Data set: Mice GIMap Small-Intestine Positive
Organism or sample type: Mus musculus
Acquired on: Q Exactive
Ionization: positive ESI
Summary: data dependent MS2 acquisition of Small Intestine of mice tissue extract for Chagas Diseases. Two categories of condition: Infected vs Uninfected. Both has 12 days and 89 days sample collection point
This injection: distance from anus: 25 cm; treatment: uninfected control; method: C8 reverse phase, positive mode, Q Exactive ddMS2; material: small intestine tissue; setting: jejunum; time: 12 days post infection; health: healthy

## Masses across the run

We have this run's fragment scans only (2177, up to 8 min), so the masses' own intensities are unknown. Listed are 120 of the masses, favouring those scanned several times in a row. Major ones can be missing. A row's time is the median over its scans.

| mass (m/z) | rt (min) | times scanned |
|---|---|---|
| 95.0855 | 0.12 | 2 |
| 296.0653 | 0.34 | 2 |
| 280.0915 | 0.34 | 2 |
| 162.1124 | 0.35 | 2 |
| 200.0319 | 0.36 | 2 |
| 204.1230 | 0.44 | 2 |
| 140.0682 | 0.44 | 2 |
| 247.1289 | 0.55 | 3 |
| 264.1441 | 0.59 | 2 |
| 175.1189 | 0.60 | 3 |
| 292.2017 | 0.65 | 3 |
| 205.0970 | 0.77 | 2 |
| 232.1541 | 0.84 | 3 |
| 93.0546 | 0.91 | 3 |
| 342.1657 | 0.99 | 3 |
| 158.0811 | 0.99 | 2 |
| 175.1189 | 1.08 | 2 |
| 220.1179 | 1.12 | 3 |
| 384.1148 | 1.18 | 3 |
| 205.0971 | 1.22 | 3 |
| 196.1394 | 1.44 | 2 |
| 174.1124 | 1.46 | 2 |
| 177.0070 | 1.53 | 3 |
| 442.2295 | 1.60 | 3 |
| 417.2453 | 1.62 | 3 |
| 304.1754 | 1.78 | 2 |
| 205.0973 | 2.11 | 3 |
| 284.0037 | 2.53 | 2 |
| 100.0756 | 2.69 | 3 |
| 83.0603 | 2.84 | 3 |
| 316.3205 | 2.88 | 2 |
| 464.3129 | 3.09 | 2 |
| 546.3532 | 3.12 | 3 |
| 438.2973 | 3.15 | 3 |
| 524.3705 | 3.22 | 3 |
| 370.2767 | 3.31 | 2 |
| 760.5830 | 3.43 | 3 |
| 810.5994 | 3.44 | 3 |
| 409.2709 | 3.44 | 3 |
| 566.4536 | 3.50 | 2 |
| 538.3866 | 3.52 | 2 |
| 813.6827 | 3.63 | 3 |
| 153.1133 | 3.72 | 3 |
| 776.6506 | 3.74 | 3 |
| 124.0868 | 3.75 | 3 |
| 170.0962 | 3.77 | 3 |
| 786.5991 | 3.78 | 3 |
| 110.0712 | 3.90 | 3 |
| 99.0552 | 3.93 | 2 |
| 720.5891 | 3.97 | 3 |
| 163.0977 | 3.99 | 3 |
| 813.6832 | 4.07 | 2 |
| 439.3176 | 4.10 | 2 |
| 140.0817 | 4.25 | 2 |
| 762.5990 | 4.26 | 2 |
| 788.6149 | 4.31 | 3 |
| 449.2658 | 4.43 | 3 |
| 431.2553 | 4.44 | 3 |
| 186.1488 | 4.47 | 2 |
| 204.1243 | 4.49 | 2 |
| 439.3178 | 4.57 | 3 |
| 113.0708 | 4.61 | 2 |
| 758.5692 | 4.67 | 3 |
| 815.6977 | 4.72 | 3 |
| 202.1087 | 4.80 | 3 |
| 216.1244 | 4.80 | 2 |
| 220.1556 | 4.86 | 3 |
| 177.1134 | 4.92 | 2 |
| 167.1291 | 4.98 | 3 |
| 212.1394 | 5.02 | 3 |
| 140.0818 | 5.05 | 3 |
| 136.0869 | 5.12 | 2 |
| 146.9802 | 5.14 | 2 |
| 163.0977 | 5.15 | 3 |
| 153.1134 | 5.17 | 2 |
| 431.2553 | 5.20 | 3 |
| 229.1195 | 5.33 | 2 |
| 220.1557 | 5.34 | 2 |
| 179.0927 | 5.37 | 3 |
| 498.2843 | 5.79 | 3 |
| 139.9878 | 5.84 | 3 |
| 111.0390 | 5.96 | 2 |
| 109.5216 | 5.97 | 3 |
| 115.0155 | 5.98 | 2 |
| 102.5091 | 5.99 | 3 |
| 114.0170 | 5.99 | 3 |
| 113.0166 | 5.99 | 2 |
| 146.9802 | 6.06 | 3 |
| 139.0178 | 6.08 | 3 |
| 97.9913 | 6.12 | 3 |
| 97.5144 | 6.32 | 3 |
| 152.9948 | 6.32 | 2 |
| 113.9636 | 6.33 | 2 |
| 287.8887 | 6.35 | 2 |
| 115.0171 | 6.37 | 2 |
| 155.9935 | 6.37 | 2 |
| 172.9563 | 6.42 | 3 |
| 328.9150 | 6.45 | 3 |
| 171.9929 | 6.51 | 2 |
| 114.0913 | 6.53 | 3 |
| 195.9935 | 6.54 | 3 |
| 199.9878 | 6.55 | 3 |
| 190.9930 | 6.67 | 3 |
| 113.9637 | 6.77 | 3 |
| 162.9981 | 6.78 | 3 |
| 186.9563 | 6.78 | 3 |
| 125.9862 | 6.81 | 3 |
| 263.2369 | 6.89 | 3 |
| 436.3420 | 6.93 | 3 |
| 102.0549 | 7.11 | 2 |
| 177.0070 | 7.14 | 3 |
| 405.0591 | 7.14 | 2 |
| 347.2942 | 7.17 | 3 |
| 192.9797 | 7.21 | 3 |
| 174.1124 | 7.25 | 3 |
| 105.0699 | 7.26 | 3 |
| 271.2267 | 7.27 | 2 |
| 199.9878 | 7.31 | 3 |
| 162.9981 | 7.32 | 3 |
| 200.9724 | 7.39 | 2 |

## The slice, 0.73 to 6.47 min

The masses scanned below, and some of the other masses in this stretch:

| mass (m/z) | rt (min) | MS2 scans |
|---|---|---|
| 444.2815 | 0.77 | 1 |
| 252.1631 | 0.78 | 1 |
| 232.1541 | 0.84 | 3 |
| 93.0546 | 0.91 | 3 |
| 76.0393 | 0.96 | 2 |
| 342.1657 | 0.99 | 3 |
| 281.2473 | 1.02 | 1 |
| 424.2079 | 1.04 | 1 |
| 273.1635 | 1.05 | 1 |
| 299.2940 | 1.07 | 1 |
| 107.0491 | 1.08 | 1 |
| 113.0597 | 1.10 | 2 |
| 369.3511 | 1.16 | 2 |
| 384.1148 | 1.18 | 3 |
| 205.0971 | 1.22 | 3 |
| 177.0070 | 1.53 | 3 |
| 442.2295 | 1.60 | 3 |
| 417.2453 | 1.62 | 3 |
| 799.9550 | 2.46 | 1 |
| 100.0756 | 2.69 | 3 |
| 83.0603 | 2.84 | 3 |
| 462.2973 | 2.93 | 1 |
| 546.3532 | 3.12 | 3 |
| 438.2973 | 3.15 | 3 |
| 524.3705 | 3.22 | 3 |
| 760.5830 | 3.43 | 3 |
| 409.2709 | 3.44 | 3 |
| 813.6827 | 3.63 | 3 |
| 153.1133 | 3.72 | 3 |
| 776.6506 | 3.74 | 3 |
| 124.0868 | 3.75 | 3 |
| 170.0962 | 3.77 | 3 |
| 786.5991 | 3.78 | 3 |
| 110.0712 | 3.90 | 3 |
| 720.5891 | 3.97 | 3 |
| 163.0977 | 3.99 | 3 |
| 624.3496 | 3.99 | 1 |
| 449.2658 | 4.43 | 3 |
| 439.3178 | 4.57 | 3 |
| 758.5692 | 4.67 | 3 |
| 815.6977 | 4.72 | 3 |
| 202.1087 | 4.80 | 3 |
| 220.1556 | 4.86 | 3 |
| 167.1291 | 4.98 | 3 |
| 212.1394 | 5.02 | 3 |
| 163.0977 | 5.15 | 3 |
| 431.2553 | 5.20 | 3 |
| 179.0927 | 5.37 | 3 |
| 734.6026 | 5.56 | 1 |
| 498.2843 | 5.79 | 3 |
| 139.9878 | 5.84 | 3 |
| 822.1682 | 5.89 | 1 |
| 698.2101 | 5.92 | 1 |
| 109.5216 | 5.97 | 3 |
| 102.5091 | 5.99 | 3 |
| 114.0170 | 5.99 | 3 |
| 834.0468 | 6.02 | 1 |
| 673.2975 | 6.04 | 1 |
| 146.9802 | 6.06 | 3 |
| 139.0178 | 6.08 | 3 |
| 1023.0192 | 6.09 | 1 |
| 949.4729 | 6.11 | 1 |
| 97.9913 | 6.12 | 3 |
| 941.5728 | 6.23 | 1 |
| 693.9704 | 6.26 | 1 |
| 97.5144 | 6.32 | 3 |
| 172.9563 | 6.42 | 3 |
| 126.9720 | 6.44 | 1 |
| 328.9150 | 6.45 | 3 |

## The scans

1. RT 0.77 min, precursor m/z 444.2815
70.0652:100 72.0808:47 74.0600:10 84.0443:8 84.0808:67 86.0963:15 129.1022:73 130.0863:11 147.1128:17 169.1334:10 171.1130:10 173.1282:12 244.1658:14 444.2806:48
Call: Likely formula C20H37N5O6 ([M+H]+, ion C20H38N5O6+). A better scan would help confirm this.
Annotated peaks: m/z 70.0652 C4H8N+ | m/z 72.0808 C4H10N+ | m/z 74.0600 C3H8NO+ | m/z 84.0443 C4H6NO+ | m/z 84.0808 C5H10N+ | m/z 86.0963 C5H12N+ | m/z 129.1022 C6H13N2O+ | m/z 130.0863 C6H12NO2+ | m/z 147.1128 C6H15N2O2+ | m/z 169.1334 C9H17N2O+ | m/z 171.1130 C8H15N2O2+ | m/z 173.1282 C8H17N2O2+ | m/z 244.1658 C11H22N3O3+ | m/z 444.2806 C20H38N5O6+ precursor

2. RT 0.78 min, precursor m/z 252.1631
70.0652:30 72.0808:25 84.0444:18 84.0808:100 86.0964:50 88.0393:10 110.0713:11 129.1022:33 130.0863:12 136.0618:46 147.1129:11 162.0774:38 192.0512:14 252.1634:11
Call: Ion formula probably C10H23N2O5+. The selected precursor is its M+1 isotope peak.

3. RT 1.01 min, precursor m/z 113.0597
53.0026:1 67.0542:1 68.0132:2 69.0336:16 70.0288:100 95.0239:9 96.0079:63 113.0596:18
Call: Likely formula C6H8O2 ([M+H]+, ion C6H9O2+).

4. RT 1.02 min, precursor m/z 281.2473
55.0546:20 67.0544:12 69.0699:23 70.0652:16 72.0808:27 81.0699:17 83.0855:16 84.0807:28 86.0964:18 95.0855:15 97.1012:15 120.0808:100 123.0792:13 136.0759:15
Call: Small ions: 97.1012 C7H13+, 95.0855 C7H11+, 83.0855 C6H11+, 81.0699 C6H9+, 72.0808 C4H10N+, 70.0652 C4H8N+, 69.0699 C5H9+, 67.0544 C5H7+, 55.0546 C4H7+. Commonly read as 70.0652 (proline immonium), though other structures fit.

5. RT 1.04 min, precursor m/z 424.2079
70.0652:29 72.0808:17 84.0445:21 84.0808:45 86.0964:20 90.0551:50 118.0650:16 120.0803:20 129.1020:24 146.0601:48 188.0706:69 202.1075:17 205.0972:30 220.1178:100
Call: Formula candidates: C20H30N3O7+ 0.27. Small ions: 129.1020 C6H13N2O+, 120.0803 C8H10N+, 118.0650 C8H8N+, 90.0551 C3H8NO2+, 86.0964 C5H12N+, 84.0808 C5H10N+, 84.0445 C4H6NO+, 72.0808 C4H10N+, 70.0652 C4H8N+. Commonly read as 120.0803 (phenylalanine immonium), 86.0964 (leucine or isoleucine immonium), 84.0808 (lysine or pipecolate immonium), though other structures fit.

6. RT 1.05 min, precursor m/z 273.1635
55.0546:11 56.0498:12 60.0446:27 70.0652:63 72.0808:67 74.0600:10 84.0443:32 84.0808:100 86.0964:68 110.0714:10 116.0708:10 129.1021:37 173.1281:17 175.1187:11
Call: Likely formula C12H21N3O4 ([M+H]+, ion C12H22N3O4+). The selected precursor is its M+1 isotope peak.

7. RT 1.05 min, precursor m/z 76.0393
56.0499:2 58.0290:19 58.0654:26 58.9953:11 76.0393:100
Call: Likely formula C2H5NO2 ([M+H]+, ion C2H6NO2+).

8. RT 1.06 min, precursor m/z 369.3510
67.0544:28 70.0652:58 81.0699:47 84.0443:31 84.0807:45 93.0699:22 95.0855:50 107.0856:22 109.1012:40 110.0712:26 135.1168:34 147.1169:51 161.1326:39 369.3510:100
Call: Small ions: 161.1326 C12H17+, 147.1169 C11H15+, 135.1168 C10H15+, 110.0712 C5H8N3+, 109.1012 C8H13+, 107.0856 C8H11+, 95.0855 C7H11+, 93.0699 C7H9+, 84.0807 C5H10N+, 84.0443 C4H6NO+, 81.0699 C6H9+, 70.0652 C4H8N+, 67.0544 C5H7+. Commonly read as 110.0712 (histidine immonium), 84.0807 (lysine or pipecolate immonium), 84.0443 (glutamate or glutamine fragment), though other structures fit.

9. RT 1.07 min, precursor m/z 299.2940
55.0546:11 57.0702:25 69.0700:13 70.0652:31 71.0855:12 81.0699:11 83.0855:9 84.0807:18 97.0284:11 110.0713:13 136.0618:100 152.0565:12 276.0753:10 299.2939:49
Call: Small ions: 97.0284 C5H5O2+, 84.0807 C5H10N+, 83.0855 C6H11+, 81.0699 C6H9+, 71.0855 C5H11+, 70.0652 C4H8N+, 69.0700 C5H9+, 57.0702 C4H9+, 55.0546 C4H7+. Commonly read as 84.0807 (lysine or pipecolate immonium), 70.0652 (proline immonium), though other structures fit.

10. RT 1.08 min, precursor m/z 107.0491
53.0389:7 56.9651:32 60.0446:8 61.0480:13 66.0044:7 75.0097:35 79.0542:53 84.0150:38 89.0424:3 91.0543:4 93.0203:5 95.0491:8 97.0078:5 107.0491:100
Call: Composition C7H7O+; not identified further.

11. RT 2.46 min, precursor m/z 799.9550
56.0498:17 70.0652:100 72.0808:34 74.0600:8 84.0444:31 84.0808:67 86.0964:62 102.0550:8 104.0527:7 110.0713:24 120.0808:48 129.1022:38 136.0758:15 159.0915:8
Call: Small ions: 159.0915 C10H11N2+, 136.0758 C8H10NO+, 129.1022 C6H13N2O+, 120.0808 C8H10N+, 110.0713 C5H8N3+, 102.0550 C4H8NO2+, 86.0964 C5H12N+, 84.0808 C5H10N+, 84.0444 C4H6NO+, 74.0600 C3H8NO+, 72.0808 C4H10N+, 70.0652 C4H8N+, 56.0498 C3H6N+. Commonly read as 136.0758 (tyrosine immonium), 120.0808 (phenylalanine immonium), 110.0713 (histidine immonium), though other structures fit.

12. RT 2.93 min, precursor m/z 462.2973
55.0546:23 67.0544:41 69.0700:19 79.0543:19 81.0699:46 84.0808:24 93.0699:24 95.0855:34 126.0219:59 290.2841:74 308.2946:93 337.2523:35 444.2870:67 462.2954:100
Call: Tentatively the lipid LPE 18:1 (C23H46NO7P, [M+H-H2O]+). This ion alone may not settle the call.
Annotated peaks: m/z 55.0546 C4H7+ | m/z 67.0544 C5H7+ | m/z 69.0700 C5H9+ | m/z 79.0543 C6H7+ | m/z 81.0699 C6H9+ | m/z 84.0808 C5H10N+ | m/z 93.0699 C7H9+ | m/z 95.0855 C7H11+ | m/z 290.2841 C20H36N+ loss of C3H9O6P | m/z 308.2946 C20H38NO+ loss of C3H7O5P | m/z 444.2870 C23H43NO5P+ loss of H2O | m/z 462.2954 C23H45NO6P+ precursor

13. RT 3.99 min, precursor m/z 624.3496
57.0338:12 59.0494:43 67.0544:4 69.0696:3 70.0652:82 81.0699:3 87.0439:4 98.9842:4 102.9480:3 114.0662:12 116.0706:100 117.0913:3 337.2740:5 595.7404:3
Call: Ion formula probably C29H55NO11P+. This ion alone may not settle the call.
Annotated peaks: m/z 57.0338 C3H5O+ | m/z 59.0494 C3H7O+ | m/z 70.0652 C4H8N+ | m/z 98.9842 H4O4P+ | m/z 116.0706 C5H10NO2+ | m/z 337.2740 C21H37O3+

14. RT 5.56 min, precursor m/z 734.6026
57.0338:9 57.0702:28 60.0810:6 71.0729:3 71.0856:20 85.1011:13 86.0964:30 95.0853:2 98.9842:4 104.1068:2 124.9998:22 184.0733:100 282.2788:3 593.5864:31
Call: Ion formula probably C41H85NO7P+. Likely class: Glycerophospholipids.
Annotated peaks: m/z 57.0338 C3H5O+ | m/z 57.0702 C4H9+ | m/z 60.0810 C3H10N+ | m/z 71.0856 C5H11+ | m/z 85.1011 C6H13+ | m/z 86.0964 C5H12N+ | m/z 124.9998 C2H6O4P+ | m/z 184.0733 C5H15NO4P+ | m/z 593.5864 C39H77O3+ loss of C2H8NO4P

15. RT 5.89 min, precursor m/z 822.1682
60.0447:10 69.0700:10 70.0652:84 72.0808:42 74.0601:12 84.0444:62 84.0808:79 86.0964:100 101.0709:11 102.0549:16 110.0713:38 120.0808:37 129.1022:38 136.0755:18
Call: Small ions: 136.0755 C8H10NO+, 129.1022 C6H13N2O+, 120.0808 C8H10N+, 110.0713 C5H8N3+, 102.0549 C4H8NO2+, 101.0709 C4H9N2O+, 86.0964 C5H12N+, 84.0808 C5H10N+, 84.0444 C4H6NO+, 74.0601 C3H8NO+, 72.0808 C4H10N+, 70.0652 C4H8N+, 69.0700 C5H9+, 60.0447 C2H6NO+. Commonly read as 136.0755 (tyrosine immonium), 120.0808 (phenylalanine immonium), 110.0713 (histidine immonium), though other structures fit.

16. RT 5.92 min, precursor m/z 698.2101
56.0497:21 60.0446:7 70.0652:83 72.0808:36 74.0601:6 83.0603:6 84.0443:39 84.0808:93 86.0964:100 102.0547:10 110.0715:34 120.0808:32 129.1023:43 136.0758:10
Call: Small ions: 136.0758 C8H10NO+, 129.1023 C6H13N2O+, 120.0808 C8H10N+, 110.0715 C5H8N3+, 102.0547 C4H8NO2+, 86.0964 C5H12N+, 84.0808 C5H10N+, 84.0443 C4H6NO+, 83.0603 C4H7N2+, 74.0601 C3H8NO+, 72.0808 C4H10N+, 70.0652 C4H8N+, 60.0446 C2H6NO+, 56.0497 C3H6N+. Commonly read as 120.0808 (phenylalanine immonium), 110.0715 (histidine immonium), 86.0964 (leucine or isoleucine immonium), though other structures fit.

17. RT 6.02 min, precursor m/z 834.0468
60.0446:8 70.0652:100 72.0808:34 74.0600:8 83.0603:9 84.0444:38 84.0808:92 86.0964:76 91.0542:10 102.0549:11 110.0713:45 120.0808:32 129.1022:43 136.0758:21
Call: Small ions: 136.0758 C8H10NO+, 129.1022 C6H13N2O+, 120.0808 C8H10N+, 110.0713 C5H8N3+, 102.0549 C4H8NO2+, 91.0542 C7H7+, 86.0964 C5H12N+, 84.0808 C5H10N+, 84.0444 C4H6NO+, 83.0603 C4H7N2+, 74.0600 C3H8NO+, 72.0808 C4H10N+, 70.0652 C4H8N+, 60.0446 C2H6NO+. Commonly read as 136.0758 (tyrosine immonium), 120.0808 (phenylalanine immonium), 110.0713 (histidine immonium), though other structures fit.

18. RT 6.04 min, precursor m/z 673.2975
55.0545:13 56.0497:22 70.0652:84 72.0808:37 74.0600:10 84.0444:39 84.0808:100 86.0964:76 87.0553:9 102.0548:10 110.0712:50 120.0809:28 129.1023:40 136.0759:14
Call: Small ions: 136.0759 C8H10NO+, 129.1023 C6H13N2O+, 120.0809 C8H10N+, 110.0712 C5H8N3+, 102.0548 C4H8NO2+, 87.0553 C3H7N2O+, 86.0964 C5H12N+, 84.0808 C5H10N+, 84.0444 C4H6NO+, 74.0600 C3H8NO+, 72.0808 C4H10N+, 70.0652 C4H8N+, 56.0497 C3H6N+, 55.0545 C4H7+. Commonly read as 120.0809 (phenylalanine immonium), 110.0712 (histidine immonium), 86.0964 (leucine or isoleucine immonium), though other structures fit.

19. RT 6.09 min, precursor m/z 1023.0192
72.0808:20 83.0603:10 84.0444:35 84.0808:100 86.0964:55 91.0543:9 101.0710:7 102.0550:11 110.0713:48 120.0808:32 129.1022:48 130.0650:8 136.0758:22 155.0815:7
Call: Small ions: 155.0815 C7H11N2O2+, 136.0758 C8H10NO+, 130.0650 C9H8N+, 129.1022 C6H13N2O+, 120.0808 C8H10N+, 110.0713 C5H8N3+, 102.0550 C4H8NO2+, 101.0710 C4H9N2O+, 91.0543 C7H7+, 86.0964 C5H12N+, 84.0808 C5H10N+, 84.0444 C4H6NO+, 83.0603 C4H7N2+, 72.0808 C4H10N+. Commonly read as 136.0758 (tyrosine immonium), 120.0808 (phenylalanine immonium), 110.0713 (histidine immonium), though other structures fit.

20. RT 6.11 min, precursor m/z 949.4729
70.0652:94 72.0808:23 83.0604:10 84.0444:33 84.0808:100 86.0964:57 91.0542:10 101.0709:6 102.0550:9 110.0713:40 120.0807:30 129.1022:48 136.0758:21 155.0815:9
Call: Small ions: 155.0815 C7H11N2O2+, 136.0758 C8H10NO+, 129.1022 C6H13N2O+, 120.0807 C8H10N+, 110.0713 C5H8N3+, 102.0550 C4H8NO2+, 101.0709 C4H9N2O+, 91.0542 C7H7+, 86.0964 C5H12N+, 84.0808 C5H10N+, 84.0444 C4H6NO+, 83.0604 C4H7N2+, 72.0808 C4H10N+, 70.0652 C4H8N+. Commonly read as 136.0758 (tyrosine immonium), 120.0807 (phenylalanine immonium), 110.0713 (histidine immonium), though other structures fit.

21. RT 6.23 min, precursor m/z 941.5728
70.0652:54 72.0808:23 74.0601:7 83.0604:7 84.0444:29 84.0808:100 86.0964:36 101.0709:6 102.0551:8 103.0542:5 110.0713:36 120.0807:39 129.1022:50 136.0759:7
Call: Small ions: 136.0759 C8H10NO+, 129.1022 C6H13N2O+, 120.0807 C8H10N+, 110.0713 C5H8N3+, 103.0542 C8H7+, 102.0551 C4H8NO2+, 101.0709 C4H9N2O+, 86.0964 C5H12N+, 84.0808 C5H10N+, 84.0444 C4H6NO+, 83.0604 C4H7N2+, 74.0601 C3H8NO+, 72.0808 C4H10N+, 70.0652 C4H8N+. Commonly read as 120.0807 (phenylalanine immonium), 110.0713 (histidine immonium), 86.0964 (leucine or isoleucine immonium), though other structures fit.

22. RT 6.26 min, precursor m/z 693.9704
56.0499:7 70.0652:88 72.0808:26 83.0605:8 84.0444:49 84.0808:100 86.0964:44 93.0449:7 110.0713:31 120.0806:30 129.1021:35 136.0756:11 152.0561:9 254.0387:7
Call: Small ions: 136.0756 C8H10NO+, 129.1021 C6H13N2O+, 120.0806 C8H10N+, 110.0713 C5H8N3+, 93.0449 C5H5N2+, 86.0964 C5H12N+, 84.0808 C5H10N+, 84.0444 C4H6NO+, 83.0605 C4H7N2+, 72.0808 C4H10N+, 70.0652 C4H8N+, 56.0499 C3H6N+. Commonly read as 120.0806 (phenylalanine immonium), 110.0713 (histidine immonium), 86.0964 (leucine or isoleucine immonium), though other structures fit.

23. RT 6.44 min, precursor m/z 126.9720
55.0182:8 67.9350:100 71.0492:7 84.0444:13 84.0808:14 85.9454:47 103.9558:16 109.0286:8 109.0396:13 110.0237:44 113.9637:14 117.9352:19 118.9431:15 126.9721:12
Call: Reads as chromium adduct ion (CrC2H5NO2+).

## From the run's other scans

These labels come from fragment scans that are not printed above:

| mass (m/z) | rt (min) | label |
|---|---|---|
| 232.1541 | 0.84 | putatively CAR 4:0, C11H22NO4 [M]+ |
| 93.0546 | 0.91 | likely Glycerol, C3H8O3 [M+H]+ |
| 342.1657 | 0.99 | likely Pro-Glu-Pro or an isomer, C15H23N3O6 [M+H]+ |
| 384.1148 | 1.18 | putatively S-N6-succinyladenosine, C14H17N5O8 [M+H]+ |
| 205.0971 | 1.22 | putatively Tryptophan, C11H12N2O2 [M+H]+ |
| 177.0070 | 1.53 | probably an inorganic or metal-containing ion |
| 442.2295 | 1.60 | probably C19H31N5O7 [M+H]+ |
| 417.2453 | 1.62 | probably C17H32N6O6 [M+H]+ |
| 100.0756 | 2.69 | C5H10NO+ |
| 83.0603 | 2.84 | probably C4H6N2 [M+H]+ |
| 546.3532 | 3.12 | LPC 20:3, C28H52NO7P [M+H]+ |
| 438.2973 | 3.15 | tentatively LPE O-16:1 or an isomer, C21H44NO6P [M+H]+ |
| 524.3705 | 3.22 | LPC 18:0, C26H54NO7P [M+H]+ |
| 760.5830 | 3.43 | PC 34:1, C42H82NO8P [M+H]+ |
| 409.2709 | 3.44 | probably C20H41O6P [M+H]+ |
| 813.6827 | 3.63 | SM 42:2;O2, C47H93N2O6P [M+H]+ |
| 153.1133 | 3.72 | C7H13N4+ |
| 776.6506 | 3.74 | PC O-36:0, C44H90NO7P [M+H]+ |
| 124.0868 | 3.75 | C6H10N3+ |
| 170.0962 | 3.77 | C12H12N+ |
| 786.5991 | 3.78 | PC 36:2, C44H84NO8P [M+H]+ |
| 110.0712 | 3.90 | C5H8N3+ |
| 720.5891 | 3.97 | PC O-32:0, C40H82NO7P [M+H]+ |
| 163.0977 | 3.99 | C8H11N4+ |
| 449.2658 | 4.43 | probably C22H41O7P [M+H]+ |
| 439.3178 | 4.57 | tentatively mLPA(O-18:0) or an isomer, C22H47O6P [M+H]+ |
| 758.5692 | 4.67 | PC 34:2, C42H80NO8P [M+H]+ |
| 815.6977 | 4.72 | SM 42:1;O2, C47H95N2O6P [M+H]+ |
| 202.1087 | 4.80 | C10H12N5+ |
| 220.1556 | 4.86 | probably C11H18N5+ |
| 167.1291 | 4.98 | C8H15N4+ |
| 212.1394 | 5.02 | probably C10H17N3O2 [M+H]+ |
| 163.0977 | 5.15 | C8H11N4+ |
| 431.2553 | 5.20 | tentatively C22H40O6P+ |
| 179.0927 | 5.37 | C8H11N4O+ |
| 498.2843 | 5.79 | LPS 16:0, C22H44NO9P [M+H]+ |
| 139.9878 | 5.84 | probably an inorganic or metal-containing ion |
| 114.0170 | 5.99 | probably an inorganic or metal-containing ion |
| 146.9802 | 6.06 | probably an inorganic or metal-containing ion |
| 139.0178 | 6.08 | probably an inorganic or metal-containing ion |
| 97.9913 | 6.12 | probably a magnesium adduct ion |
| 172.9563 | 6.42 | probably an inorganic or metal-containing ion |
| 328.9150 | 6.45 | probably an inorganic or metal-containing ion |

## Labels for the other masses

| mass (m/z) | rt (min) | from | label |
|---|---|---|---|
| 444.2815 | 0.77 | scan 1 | probably C20H37N5O6 [M+H]+ |
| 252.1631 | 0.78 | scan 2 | perhaps an isotope peak of C10H23N2O5+ |
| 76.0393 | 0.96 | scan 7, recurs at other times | probably C2H5NO2 [M+H]+ (perhaps background, or a peak's tail) |
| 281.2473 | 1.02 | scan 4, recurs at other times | unknown (perhaps background, or a peak's tail) |
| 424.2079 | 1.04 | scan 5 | unknown |
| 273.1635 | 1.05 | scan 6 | perhaps an isotope peak of C12H22N3O4+ |
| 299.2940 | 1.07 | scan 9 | unknown |
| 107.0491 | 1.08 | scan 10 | probably C7H7O+ |
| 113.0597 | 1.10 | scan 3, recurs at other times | probably C6H8O2 [M+H]+ (perhaps background, or a peak's tail) |
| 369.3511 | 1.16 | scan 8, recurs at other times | unknown (perhaps background, or a peak's tail) |
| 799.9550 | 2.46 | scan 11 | unknown |
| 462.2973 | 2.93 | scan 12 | tentatively LPE 18:1, C23H46NO7P [M+H-H2O]+ |
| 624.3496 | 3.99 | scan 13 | tentatively C29H55NO11P+ |
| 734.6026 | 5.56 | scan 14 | tentatively C41H85NO7P+ |
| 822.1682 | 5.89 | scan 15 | unknown |
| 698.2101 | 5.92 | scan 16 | unknown |
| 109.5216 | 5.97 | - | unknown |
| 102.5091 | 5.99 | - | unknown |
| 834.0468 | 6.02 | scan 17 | unknown |
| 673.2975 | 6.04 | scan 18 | unknown |
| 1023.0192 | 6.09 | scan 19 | unknown |
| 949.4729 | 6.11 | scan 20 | unknown |
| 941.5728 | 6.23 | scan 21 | unknown |
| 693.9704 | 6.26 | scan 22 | unknown |
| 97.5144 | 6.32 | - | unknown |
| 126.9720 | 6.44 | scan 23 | probably a chromium adduct ion |